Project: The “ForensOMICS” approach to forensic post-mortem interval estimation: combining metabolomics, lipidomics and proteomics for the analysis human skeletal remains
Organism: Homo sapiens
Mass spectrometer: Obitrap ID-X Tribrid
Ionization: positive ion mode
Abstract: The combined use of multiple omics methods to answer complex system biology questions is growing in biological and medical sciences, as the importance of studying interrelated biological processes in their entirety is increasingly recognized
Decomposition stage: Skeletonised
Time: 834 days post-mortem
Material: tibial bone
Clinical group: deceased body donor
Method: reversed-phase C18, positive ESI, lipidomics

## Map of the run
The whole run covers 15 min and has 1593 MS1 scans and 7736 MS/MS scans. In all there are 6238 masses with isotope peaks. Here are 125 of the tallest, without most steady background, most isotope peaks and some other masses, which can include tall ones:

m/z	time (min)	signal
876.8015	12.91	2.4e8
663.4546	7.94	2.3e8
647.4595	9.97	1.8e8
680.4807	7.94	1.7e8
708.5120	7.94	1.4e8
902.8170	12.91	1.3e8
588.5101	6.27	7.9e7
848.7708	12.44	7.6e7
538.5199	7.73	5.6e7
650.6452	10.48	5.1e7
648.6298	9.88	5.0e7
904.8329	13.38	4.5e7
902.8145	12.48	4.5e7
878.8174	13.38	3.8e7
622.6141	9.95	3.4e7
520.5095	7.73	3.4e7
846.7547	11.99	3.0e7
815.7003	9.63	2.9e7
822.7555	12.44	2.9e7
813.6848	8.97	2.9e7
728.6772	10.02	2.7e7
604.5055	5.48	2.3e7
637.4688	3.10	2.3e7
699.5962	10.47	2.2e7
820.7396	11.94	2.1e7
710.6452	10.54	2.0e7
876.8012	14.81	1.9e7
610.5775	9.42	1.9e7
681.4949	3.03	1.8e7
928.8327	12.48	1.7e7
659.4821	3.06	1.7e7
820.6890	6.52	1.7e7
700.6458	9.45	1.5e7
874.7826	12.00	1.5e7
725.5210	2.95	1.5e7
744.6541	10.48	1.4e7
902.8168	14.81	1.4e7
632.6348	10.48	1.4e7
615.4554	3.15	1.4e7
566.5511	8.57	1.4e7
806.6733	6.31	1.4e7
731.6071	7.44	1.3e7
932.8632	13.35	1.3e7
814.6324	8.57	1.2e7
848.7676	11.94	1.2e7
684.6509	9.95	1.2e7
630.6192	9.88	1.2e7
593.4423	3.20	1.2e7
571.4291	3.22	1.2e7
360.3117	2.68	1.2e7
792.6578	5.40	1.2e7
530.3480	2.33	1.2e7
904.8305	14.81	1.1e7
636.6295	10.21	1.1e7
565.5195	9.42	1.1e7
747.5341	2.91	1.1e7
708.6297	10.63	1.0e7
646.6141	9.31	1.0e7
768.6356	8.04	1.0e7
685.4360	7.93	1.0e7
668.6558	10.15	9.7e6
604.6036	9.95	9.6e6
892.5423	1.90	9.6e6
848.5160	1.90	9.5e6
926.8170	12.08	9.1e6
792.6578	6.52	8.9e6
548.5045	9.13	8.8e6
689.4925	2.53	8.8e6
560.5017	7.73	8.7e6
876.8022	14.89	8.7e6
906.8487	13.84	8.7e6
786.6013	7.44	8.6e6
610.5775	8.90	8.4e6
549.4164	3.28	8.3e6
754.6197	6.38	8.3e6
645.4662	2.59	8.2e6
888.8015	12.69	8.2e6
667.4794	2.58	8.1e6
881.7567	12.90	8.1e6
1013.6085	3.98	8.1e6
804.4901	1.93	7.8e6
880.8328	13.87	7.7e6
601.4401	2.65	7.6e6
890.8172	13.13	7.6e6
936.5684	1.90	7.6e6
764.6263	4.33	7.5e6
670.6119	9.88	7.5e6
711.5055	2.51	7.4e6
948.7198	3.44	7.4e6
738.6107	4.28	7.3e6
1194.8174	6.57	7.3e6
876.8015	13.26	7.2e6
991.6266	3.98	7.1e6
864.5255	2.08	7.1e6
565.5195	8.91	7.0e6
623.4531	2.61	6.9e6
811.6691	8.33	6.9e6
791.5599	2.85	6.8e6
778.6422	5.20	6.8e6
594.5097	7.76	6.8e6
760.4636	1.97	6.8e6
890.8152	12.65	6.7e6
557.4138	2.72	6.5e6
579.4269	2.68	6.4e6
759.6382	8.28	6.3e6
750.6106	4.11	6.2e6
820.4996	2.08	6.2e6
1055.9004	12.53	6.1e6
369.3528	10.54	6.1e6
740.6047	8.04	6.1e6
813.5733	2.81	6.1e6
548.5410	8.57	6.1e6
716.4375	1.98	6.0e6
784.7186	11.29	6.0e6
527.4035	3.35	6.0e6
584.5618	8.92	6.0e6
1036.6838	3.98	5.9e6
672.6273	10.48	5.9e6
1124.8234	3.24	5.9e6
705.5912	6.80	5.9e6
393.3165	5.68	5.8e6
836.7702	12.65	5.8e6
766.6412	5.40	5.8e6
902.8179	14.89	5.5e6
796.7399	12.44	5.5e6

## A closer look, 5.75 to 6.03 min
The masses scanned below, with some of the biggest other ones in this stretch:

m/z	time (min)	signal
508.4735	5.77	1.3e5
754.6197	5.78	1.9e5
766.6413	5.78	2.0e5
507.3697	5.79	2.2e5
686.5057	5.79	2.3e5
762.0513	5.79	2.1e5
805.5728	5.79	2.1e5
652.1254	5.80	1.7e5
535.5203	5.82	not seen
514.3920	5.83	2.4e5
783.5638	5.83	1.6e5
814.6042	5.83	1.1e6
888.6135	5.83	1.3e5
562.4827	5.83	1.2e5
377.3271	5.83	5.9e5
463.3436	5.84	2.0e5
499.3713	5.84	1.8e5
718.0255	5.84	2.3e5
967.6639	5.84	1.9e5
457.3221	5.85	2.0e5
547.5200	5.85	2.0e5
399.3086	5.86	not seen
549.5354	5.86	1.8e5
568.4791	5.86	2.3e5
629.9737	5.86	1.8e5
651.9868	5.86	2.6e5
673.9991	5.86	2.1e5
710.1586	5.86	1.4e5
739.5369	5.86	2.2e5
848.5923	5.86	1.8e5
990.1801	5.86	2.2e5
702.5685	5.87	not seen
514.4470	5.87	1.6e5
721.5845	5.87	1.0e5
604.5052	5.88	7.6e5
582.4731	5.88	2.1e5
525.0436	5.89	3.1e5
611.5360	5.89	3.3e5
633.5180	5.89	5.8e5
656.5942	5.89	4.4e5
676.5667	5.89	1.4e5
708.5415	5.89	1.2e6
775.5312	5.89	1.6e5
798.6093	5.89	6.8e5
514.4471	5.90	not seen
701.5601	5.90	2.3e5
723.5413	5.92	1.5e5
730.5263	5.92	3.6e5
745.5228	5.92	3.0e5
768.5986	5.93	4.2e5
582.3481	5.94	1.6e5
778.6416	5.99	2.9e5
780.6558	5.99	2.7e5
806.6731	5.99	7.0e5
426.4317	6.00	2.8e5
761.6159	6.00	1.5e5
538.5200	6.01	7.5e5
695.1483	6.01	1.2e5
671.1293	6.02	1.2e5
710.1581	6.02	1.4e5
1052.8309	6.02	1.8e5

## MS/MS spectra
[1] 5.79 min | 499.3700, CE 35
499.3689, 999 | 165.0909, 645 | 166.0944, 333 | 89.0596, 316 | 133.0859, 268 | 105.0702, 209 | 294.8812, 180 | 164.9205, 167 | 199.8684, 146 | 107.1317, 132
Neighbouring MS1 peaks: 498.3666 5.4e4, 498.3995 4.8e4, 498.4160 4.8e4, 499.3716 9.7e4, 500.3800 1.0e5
By mass alone: 105.0702 C8H9+, 89.0596 C4H9O2+. Often a marker: 89.0596 (polyethylene glycol unit); isomers are possible.

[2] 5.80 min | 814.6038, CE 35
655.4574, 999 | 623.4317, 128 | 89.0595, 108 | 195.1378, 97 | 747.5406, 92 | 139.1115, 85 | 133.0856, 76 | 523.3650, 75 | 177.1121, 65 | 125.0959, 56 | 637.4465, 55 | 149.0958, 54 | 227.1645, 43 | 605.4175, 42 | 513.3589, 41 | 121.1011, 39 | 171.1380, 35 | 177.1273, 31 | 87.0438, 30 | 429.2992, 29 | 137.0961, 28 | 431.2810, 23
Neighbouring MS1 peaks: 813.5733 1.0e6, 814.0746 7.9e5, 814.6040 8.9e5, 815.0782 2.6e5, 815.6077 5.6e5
By mass alone: 149.0958 C10H13O+, 139.1115 C9H15O+, 125.0959 C8H13O+, 89.0595 C4H9O2+. The spectrum may be mixed.

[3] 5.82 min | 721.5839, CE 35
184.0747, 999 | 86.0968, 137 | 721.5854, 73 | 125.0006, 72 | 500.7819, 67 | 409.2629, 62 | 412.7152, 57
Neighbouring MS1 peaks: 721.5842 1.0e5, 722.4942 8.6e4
Ion C39H82N2O7P+, likely [M+H]+ of C39H81N2O7P; structure open. This scan alone may not settle the call.
Annotated peaks: 86.0968 = C5H12N+; 125.0006 = C2H6O4P+; 184.0747 = C12H10NO+; 721.5854 = C39H82N2O7P+ precursor

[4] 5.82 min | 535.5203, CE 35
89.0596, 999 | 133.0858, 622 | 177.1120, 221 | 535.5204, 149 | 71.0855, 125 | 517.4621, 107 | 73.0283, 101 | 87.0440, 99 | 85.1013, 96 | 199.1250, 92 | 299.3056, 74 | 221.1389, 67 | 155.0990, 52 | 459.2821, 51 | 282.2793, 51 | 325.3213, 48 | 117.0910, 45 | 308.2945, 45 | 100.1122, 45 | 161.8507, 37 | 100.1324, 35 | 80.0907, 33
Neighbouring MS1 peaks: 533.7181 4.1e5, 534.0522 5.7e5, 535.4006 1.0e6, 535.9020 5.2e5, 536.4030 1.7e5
By mass alone: 89.0596 C4H9O2+, 87.0440 C4H7O2+, 85.1013 C6H13+, 73.0283 C3H5O2+, 71.0855 C5H11+. Often a marker: 89.0596 (polyethylene glycol unit); isomers are possible.

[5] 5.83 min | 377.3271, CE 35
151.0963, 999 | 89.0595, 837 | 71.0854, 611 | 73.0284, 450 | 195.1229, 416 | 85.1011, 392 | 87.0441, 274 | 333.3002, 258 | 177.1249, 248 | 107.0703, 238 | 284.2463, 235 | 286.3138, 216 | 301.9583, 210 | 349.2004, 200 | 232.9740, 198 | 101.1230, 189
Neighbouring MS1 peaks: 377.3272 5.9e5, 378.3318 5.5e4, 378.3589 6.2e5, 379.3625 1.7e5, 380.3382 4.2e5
Ion C21H45O5+, likely [M+H]+ of C21H44O5; structure open.
Chance of each structure for C21H44O5 [M+H]+: 2-[2-[2-(2-tridecoxyethoxy)ethoxy]ethoxy]ethanol, CCCCCCCCCCCCCOCCOCCOCCOCCO, p=0.33; 2-[2-[2-(2-tridecan-5-yloxyethoxy)ethoxy]ethoxy]ethanol, CCCCCCCCC(CCCC)OCCOCCOCCOCCO, p=0.08; 2-[2-[2-(2-tridecan-7-yloxyethoxy)ethoxy]ethoxy]ethanol, CCCCCCC(CCCCCC)OCCOCCOCCOCCO, p=0.03; none of these, p=0.56
Annotated peaks: 71.0854 = C5H11+; 73.0284 = C3H5O2+; 85.1011 = C6H13+; 87.0441 = C4H7O2+; 107.0703 = C4H11O3+; 151.0963 = C6H15O4+; 195.1229 = C8H19O5+ (C13H26 lost); 333.3002 = C19H41O4+ (C2H4O lost)

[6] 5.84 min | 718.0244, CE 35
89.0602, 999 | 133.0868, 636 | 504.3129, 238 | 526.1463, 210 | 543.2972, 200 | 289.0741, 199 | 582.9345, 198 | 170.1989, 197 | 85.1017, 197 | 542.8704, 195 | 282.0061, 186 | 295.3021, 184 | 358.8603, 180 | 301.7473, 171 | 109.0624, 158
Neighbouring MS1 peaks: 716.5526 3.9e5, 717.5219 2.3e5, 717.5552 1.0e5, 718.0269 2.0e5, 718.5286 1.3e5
By mass alone: 89.0602 C4H9O2+, 85.1017 C6H13+. Often a marker: 89.0602 (polyethylene glycol unit); isomers are possible. The spectrum may be mixed.

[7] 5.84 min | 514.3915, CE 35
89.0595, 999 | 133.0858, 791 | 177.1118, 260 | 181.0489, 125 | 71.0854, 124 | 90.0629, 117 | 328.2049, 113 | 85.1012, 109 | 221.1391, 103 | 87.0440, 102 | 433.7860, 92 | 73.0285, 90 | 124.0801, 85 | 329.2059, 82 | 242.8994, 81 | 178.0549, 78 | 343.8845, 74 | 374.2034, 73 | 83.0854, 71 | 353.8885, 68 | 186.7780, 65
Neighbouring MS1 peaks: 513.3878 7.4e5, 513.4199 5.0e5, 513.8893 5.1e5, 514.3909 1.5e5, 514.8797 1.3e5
By mass alone: 89.0595 C4H9O2+, 87.0440 C4H7O2+, 85.1012 C6H13+, 83.0854 C6H11+, 73.0285 C3H5O2+, 71.0854 C5H11+. Often a marker: 89.0595 (polyethylene glycol unit); isomers are possible. The spectrum may be mixed.

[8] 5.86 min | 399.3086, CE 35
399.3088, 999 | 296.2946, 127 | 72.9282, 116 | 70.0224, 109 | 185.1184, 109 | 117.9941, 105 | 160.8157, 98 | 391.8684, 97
Ion formula probably C21H44NaO5+. Another ion of the same compound would help confirm this.

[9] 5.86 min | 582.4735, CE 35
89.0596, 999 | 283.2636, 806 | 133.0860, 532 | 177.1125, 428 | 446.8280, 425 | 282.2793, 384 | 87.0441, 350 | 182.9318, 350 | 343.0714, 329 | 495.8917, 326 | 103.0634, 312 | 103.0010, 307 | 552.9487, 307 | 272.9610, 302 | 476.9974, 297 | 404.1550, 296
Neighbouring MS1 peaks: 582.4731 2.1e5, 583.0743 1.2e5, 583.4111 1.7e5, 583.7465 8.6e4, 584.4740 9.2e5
Ion formula probably C34H64NO6+.
Annotated peaks: 87.0441 = C4H7O2+; 282.2793 = C18H36NO+; 283.2636 = C18H35O2+

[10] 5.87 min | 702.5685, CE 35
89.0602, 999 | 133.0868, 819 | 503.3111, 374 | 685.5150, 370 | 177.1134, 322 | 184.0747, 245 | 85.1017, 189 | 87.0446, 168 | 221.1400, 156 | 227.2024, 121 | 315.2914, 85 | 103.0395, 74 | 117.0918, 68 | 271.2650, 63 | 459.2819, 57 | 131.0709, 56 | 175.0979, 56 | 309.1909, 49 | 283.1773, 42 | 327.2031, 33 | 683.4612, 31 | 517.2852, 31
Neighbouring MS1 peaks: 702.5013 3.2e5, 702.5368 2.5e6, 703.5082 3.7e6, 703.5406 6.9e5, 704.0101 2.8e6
By mass alone: 103.0395 C4H7O3+, 89.0602 C4H9O2+, 87.0446 C4H7O2+, 85.1017 C6H13+. Often a marker: 89.0602 (polyethylene glycol unit); isomers are possible.

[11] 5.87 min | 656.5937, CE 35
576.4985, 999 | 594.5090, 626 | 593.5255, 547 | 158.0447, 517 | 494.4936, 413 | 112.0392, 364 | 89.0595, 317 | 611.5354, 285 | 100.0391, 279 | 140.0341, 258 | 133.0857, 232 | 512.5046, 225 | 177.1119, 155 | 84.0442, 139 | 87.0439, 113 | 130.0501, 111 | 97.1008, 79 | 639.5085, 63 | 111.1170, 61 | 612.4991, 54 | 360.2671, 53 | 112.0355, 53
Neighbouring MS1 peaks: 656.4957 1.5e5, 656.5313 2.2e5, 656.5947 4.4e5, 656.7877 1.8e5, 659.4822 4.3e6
By mass alone: 158.0447 C6H8NO4+, 140.0341 C6H6NO3+, 130.0501 C5H8NO3+, 112.0392 C5H6NO2+, 111.1170 C8H15+, 100.0391 C4H6NO2+, 97.1008 C7H13+, 89.0595 C4H9O2+, 87.0439 C4H7O2+, 84.0442 C4H6NO+. Often a marker: 89.0595 (polyethylene glycol unit); isomers are possible. The spectrum may be mixed.

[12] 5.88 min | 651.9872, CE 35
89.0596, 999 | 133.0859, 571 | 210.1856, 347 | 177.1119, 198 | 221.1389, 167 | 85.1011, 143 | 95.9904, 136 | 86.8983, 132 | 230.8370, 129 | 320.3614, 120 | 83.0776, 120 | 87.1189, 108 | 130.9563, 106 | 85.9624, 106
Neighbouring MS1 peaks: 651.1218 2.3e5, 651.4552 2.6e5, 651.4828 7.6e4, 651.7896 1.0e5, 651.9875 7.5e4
By mass alone: 89.0596 C4H9O2+, 85.1011 C6H13+. Often a marker: 89.0596 (polyethylene glycol unit); isomers are possible. The spectrum may be mixed.

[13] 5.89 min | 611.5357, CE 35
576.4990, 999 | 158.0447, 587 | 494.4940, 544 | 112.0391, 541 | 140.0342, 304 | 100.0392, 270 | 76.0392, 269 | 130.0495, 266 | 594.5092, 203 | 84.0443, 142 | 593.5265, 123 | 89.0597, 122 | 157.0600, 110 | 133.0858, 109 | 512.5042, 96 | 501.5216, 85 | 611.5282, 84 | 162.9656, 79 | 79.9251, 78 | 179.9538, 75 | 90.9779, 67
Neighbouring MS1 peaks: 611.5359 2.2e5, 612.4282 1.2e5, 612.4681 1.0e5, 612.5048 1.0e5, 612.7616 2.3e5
Composition C36H71N2O5+; not identified further.
Annotated peaks: 76.0392 = C2H6NO2+; 84.0443 = C4H6NO+; 100.0392 = C4H6NO2+; 112.0391 = C5H6NO2+; 130.0495 = C5H8NO3+; 140.0342 = C6H6NO3+; 157.0600 = C6H9N2O3+; 158.0447 = C6H8NO4+; 494.4940 = C32H64NO2+ (C4H7NO3 lost); 512.5042 = C32H66NO3+ (C4H5NO2 lost); 576.4990 = C36H66NO4+ (H2O + NH3 lost); 593.5265 = C36H69N2O4+ (H2O lost); 594.5092 = C36H68NO5+ (NH3 lost); 611.5282 = C36H71N2O5+ precursor

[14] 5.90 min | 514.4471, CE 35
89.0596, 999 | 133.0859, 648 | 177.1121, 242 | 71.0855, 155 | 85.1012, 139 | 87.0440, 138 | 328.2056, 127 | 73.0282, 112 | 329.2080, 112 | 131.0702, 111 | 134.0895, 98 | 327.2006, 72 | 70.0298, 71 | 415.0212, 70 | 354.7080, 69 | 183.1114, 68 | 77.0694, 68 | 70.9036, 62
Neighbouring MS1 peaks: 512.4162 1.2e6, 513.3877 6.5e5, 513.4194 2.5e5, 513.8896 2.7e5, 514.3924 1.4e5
By mass alone: 131.0702 C6H11O3+, 89.0596 C4H9O2+, 87.0440 C4H7O2+, 85.1012 C6H13+, 73.0282 C3H5O2+, 71.0855 C5H11+. Often a marker: 89.0596 (polyethylene glycol unit); isomers are possible.

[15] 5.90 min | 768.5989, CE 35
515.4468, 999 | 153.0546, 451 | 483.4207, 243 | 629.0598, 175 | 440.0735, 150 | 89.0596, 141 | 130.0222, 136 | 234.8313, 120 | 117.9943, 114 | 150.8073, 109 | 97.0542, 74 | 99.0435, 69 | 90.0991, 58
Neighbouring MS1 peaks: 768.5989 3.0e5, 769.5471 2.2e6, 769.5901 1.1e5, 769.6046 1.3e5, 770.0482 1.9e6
By mass alone: 153.0546 C8H9O3+, 89.0596 C4H9O2+.

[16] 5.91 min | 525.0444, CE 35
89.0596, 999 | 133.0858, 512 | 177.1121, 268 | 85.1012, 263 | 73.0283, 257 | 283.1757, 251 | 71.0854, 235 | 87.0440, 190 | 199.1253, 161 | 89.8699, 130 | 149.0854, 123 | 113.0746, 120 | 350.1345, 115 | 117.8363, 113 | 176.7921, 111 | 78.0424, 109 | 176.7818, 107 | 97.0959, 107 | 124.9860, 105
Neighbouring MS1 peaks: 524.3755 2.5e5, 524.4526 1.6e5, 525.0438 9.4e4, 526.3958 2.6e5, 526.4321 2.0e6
By mass alone: 89.0596 C4H9O2+, 87.0440 C4H7O2+, 85.1012 C6H13+, 73.0283 C3H5O2+, 71.0854 C5H11+. Often a marker: 89.0596 (polyethylene glycol unit); isomers are possible. The spectrum may be mixed.

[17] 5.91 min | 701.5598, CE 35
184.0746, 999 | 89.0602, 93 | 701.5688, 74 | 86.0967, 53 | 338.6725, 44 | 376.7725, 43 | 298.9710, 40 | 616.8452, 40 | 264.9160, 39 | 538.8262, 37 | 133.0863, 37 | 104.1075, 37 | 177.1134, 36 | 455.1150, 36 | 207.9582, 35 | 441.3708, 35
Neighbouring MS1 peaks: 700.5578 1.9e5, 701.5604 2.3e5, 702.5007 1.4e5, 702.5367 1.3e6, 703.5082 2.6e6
[M+H]+ of SM 34:2;O2, C39H77N2O6P (rule-based lipid annotation).
Annotated peaks: 86.0967 = C5H12N+

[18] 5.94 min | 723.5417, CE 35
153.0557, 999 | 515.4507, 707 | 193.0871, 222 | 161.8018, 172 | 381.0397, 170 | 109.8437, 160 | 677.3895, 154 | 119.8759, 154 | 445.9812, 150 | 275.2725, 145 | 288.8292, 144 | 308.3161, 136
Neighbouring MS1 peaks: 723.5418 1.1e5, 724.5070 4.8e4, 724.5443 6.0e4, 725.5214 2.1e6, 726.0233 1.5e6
Comes out with scan 17, and together they fit one molecule, C39H77N2O6P, as [M+H]+ there and [M+Na]+ here. That would make the ion C39H77N2NaO6P+.

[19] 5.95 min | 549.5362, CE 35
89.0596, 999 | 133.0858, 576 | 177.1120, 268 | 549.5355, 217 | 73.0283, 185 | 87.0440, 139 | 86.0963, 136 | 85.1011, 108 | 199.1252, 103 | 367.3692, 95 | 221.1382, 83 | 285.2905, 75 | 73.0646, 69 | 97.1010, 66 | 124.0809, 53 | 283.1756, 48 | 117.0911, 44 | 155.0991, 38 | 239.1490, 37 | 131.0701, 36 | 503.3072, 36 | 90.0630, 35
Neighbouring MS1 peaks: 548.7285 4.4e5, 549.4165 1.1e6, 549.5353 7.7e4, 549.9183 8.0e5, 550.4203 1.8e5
By mass alone: 97.1010 C7H13+, 89.0596 C4H9O2+, 87.0440 C4H7O2+, 86.0963 C5H12N+, 85.1011 C6H13+, 73.0646 C4H9O+, 73.0283 C3H5O2+. Often a marker: 89.0596 (polyethylene glycol unit); isomers are possible. The spectrum may be mixed.

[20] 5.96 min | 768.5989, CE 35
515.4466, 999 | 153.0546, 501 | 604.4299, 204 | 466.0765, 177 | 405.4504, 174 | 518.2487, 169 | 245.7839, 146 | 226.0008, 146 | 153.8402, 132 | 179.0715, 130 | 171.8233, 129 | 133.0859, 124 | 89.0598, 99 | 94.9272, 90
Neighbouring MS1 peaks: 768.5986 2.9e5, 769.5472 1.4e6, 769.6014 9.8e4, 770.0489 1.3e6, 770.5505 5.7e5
By mass alone: 153.0546 C8H9O3+, 89.0598 C4H9O2+.

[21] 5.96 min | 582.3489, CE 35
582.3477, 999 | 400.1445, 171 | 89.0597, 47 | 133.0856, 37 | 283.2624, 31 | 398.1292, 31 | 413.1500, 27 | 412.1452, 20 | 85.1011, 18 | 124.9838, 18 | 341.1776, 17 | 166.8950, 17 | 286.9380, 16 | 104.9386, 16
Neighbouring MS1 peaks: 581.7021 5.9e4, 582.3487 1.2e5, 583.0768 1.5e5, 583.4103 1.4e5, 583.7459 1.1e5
By mass alone: 89.0597 C4H9O2+, 85.1011 C6H13+. Often a marker: 89.0597 (polyethylene glycol unit); isomers are possible.

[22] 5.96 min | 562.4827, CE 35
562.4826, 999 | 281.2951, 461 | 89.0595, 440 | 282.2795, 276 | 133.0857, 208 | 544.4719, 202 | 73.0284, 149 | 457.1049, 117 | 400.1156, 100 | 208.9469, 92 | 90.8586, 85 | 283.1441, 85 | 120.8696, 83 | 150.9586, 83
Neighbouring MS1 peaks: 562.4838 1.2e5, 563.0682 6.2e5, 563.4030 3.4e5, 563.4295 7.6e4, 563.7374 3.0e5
Ion formula probably C35H64NO4+. This scan alone may not settle the call. The spectrum may be mixed.
Chance of each structure for C35H63NO4 [M+H]+: 35-aminobacteriohopane-31,32,33,34-tetrol, CC(CC(O)C(O)C(O)C(O)CN)C1CCC2(C)C1CCC1(C)C2CCC2C3(C)CCCC(C)(C)C3CCC21C, p=0.17; none of these, p=0.83
Annotated peaks: 73.0284 = C3H5O2+; 282.2795 = C18H36NO+; 544.4719 = C35H62NO3+ (H2O lost); 562.4826 = C35H64NO4+ precursor

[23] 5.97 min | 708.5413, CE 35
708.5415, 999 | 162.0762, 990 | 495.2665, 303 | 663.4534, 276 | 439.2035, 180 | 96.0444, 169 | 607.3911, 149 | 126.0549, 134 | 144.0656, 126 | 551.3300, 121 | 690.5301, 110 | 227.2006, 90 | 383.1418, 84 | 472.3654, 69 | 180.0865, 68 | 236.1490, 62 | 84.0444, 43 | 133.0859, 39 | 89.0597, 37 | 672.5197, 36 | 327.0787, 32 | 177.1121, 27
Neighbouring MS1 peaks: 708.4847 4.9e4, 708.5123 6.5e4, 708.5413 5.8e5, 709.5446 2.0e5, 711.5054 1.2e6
[M+H]+ of C41H73NO8; a weak lead is Bacteriohopanetetrol carbapseudopentose ether, CC(CCC(O)C(O)C(O)COC1C(N)C(O)C(O)C1(O)CO)C1CCC2(C)C1CCC1(C)C2CCC2C3(C)CCCC(C)(C)C3CCC21C or something close to it. Class: Prenol lipids.
Chance of each structure for C41H73NO8 [M+H]+: Bacteriohopanetetrol carbapseudopentose ether, CC(CCC(O)C(O)C(O)COC1C(N)C(O)C(O)C1(O)CO)C1CCC2(C)C1CCC1(C)C2CCC2C3(C)CCCC(C)(C)C3CCC21C, p=0.14; Bacteriohopanetetrol glucosamine, CC(CCC(O)C(O)C(O)COC1OC(CO)C(O)C(O)C1N)C1CCC2(C)C1CCC1(C)C2CCC2C3(C)CCCC(C)(C)C3CCC21C, p=0.04; none of these, p=0.82
Annotated peaks: 84.0444 = C4H6NO+; 96.0444 = C5H6NO+; 126.0549 = C6H8NO2+; 144.0656 = C6H10NO3+; 162.0762 = C6H12NO4+; 180.0865 = C6H14NO5+; 227.2006 = C14H27O2+; 236.1490 = C10H22NO5+; 690.5301 = C41H72NO7+ (H2O lost); 708.5415 = C41H74NO8+ precursor

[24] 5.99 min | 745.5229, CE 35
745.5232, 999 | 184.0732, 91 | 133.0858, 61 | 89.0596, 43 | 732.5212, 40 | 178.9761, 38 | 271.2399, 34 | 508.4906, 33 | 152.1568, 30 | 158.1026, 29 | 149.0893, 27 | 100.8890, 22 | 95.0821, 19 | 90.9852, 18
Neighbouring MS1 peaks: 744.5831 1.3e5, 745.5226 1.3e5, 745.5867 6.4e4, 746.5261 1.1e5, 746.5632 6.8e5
Elutes with scan 17, and the two masses fit one molecule, C39H77N2O6P, as [M+H]+ there and [M+2Na-H]+ here. Going by this scan only: By mass alone: 89.0596 C4H9O2+. Often a marker: 89.0596 (polyethylene glycol unit); isomers are possible.

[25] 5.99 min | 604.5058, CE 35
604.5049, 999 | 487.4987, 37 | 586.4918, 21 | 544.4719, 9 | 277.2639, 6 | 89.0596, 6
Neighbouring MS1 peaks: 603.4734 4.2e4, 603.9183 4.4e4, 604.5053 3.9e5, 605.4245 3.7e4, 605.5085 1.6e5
Candidate ion formulas, none certain: C36H66N3O4+ 0.82. Top candidate: [M+H]+ of C36H65N3O4. Under C36H66N3O4+: assigned ions: 544.4719 C35H62NO3+, 487.4987 C33H63N2+, 277.2639 C18H33N2+.

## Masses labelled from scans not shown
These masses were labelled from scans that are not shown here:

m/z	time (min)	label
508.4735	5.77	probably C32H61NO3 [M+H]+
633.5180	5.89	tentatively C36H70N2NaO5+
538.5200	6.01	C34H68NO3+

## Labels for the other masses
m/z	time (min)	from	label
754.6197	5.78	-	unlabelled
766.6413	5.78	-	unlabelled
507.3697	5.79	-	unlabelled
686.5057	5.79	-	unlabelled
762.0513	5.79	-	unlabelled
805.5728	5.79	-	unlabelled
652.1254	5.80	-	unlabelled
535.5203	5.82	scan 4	unlabelled
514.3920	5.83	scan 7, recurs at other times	unlabelled (perhaps background, or a peak's tail)
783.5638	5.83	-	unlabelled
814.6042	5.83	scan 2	unlabelled
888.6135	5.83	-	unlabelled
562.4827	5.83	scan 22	tentatively C35H64NO4+ (the spectrum may be mixed)
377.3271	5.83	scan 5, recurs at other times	probably C21H44O5 [M+H]+ (perhaps background, or a peak's tail)
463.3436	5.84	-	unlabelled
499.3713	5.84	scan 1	unlabelled
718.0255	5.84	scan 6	unlabelled
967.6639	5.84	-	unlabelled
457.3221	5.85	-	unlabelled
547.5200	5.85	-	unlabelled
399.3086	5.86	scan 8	tentatively C21H44NaO5+ (not in the survey scan, so doubtful)
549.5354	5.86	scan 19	unlabelled
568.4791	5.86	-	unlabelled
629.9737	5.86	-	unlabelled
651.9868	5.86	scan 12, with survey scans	probably an isotope peak of 651.4847
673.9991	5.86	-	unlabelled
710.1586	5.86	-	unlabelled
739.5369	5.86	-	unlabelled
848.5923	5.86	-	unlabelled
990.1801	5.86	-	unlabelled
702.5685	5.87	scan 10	unlabelled
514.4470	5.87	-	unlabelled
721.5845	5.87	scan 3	probably C39H81N2O7P [M+H]+
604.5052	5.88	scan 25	unlabelled
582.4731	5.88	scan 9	tentatively C34H64NO6+
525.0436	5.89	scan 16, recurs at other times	unlabelled (perhaps background, or a peak's tail)
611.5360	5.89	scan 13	C36H71N2O5+
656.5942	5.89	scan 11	unlabelled
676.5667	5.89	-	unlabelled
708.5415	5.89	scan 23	tentatively Bacteriohopanetetrol carbapseudopentose ether or an isomer, C41H73NO8 [M+H]+
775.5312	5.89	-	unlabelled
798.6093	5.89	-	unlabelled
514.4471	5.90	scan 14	unlabelled
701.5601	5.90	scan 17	SM 34:2;O2, C39H77N2O6P [M+H]+
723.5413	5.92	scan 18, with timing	probably [M+Na]+ of the molecule that gives 701.5601 (SM 34:2;O2)
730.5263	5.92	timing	probably [M+Na]+ of the molecule that gives 708.5415 (C41H73NO8)
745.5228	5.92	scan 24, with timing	probably [M+2Na-H]+ of the molecule that gives 701.5601 (SM 34:2;O2)
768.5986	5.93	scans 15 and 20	unlabelled
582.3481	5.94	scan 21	unlabelled
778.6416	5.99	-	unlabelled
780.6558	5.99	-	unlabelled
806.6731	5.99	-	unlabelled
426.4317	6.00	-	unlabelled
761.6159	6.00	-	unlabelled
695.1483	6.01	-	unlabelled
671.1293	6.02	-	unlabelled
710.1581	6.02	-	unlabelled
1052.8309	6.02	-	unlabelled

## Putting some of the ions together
- At 5.89 min, 2 masses probably come from one molecule, tentatively Bacteriohopanetetrol carbapseudopentose ether or an isomer (C41H73NO8): 708.5415 [M+H]+ and 730.5263 [M+Na]+.
- At 5.90 min, 3 masses probably come from one molecule, SM 34:2;O2 (C39H77N2O6P): 701.5601 [M+H]+, 723.5413 [M+Na]+ and 745.5228 [M+2Na-H]+.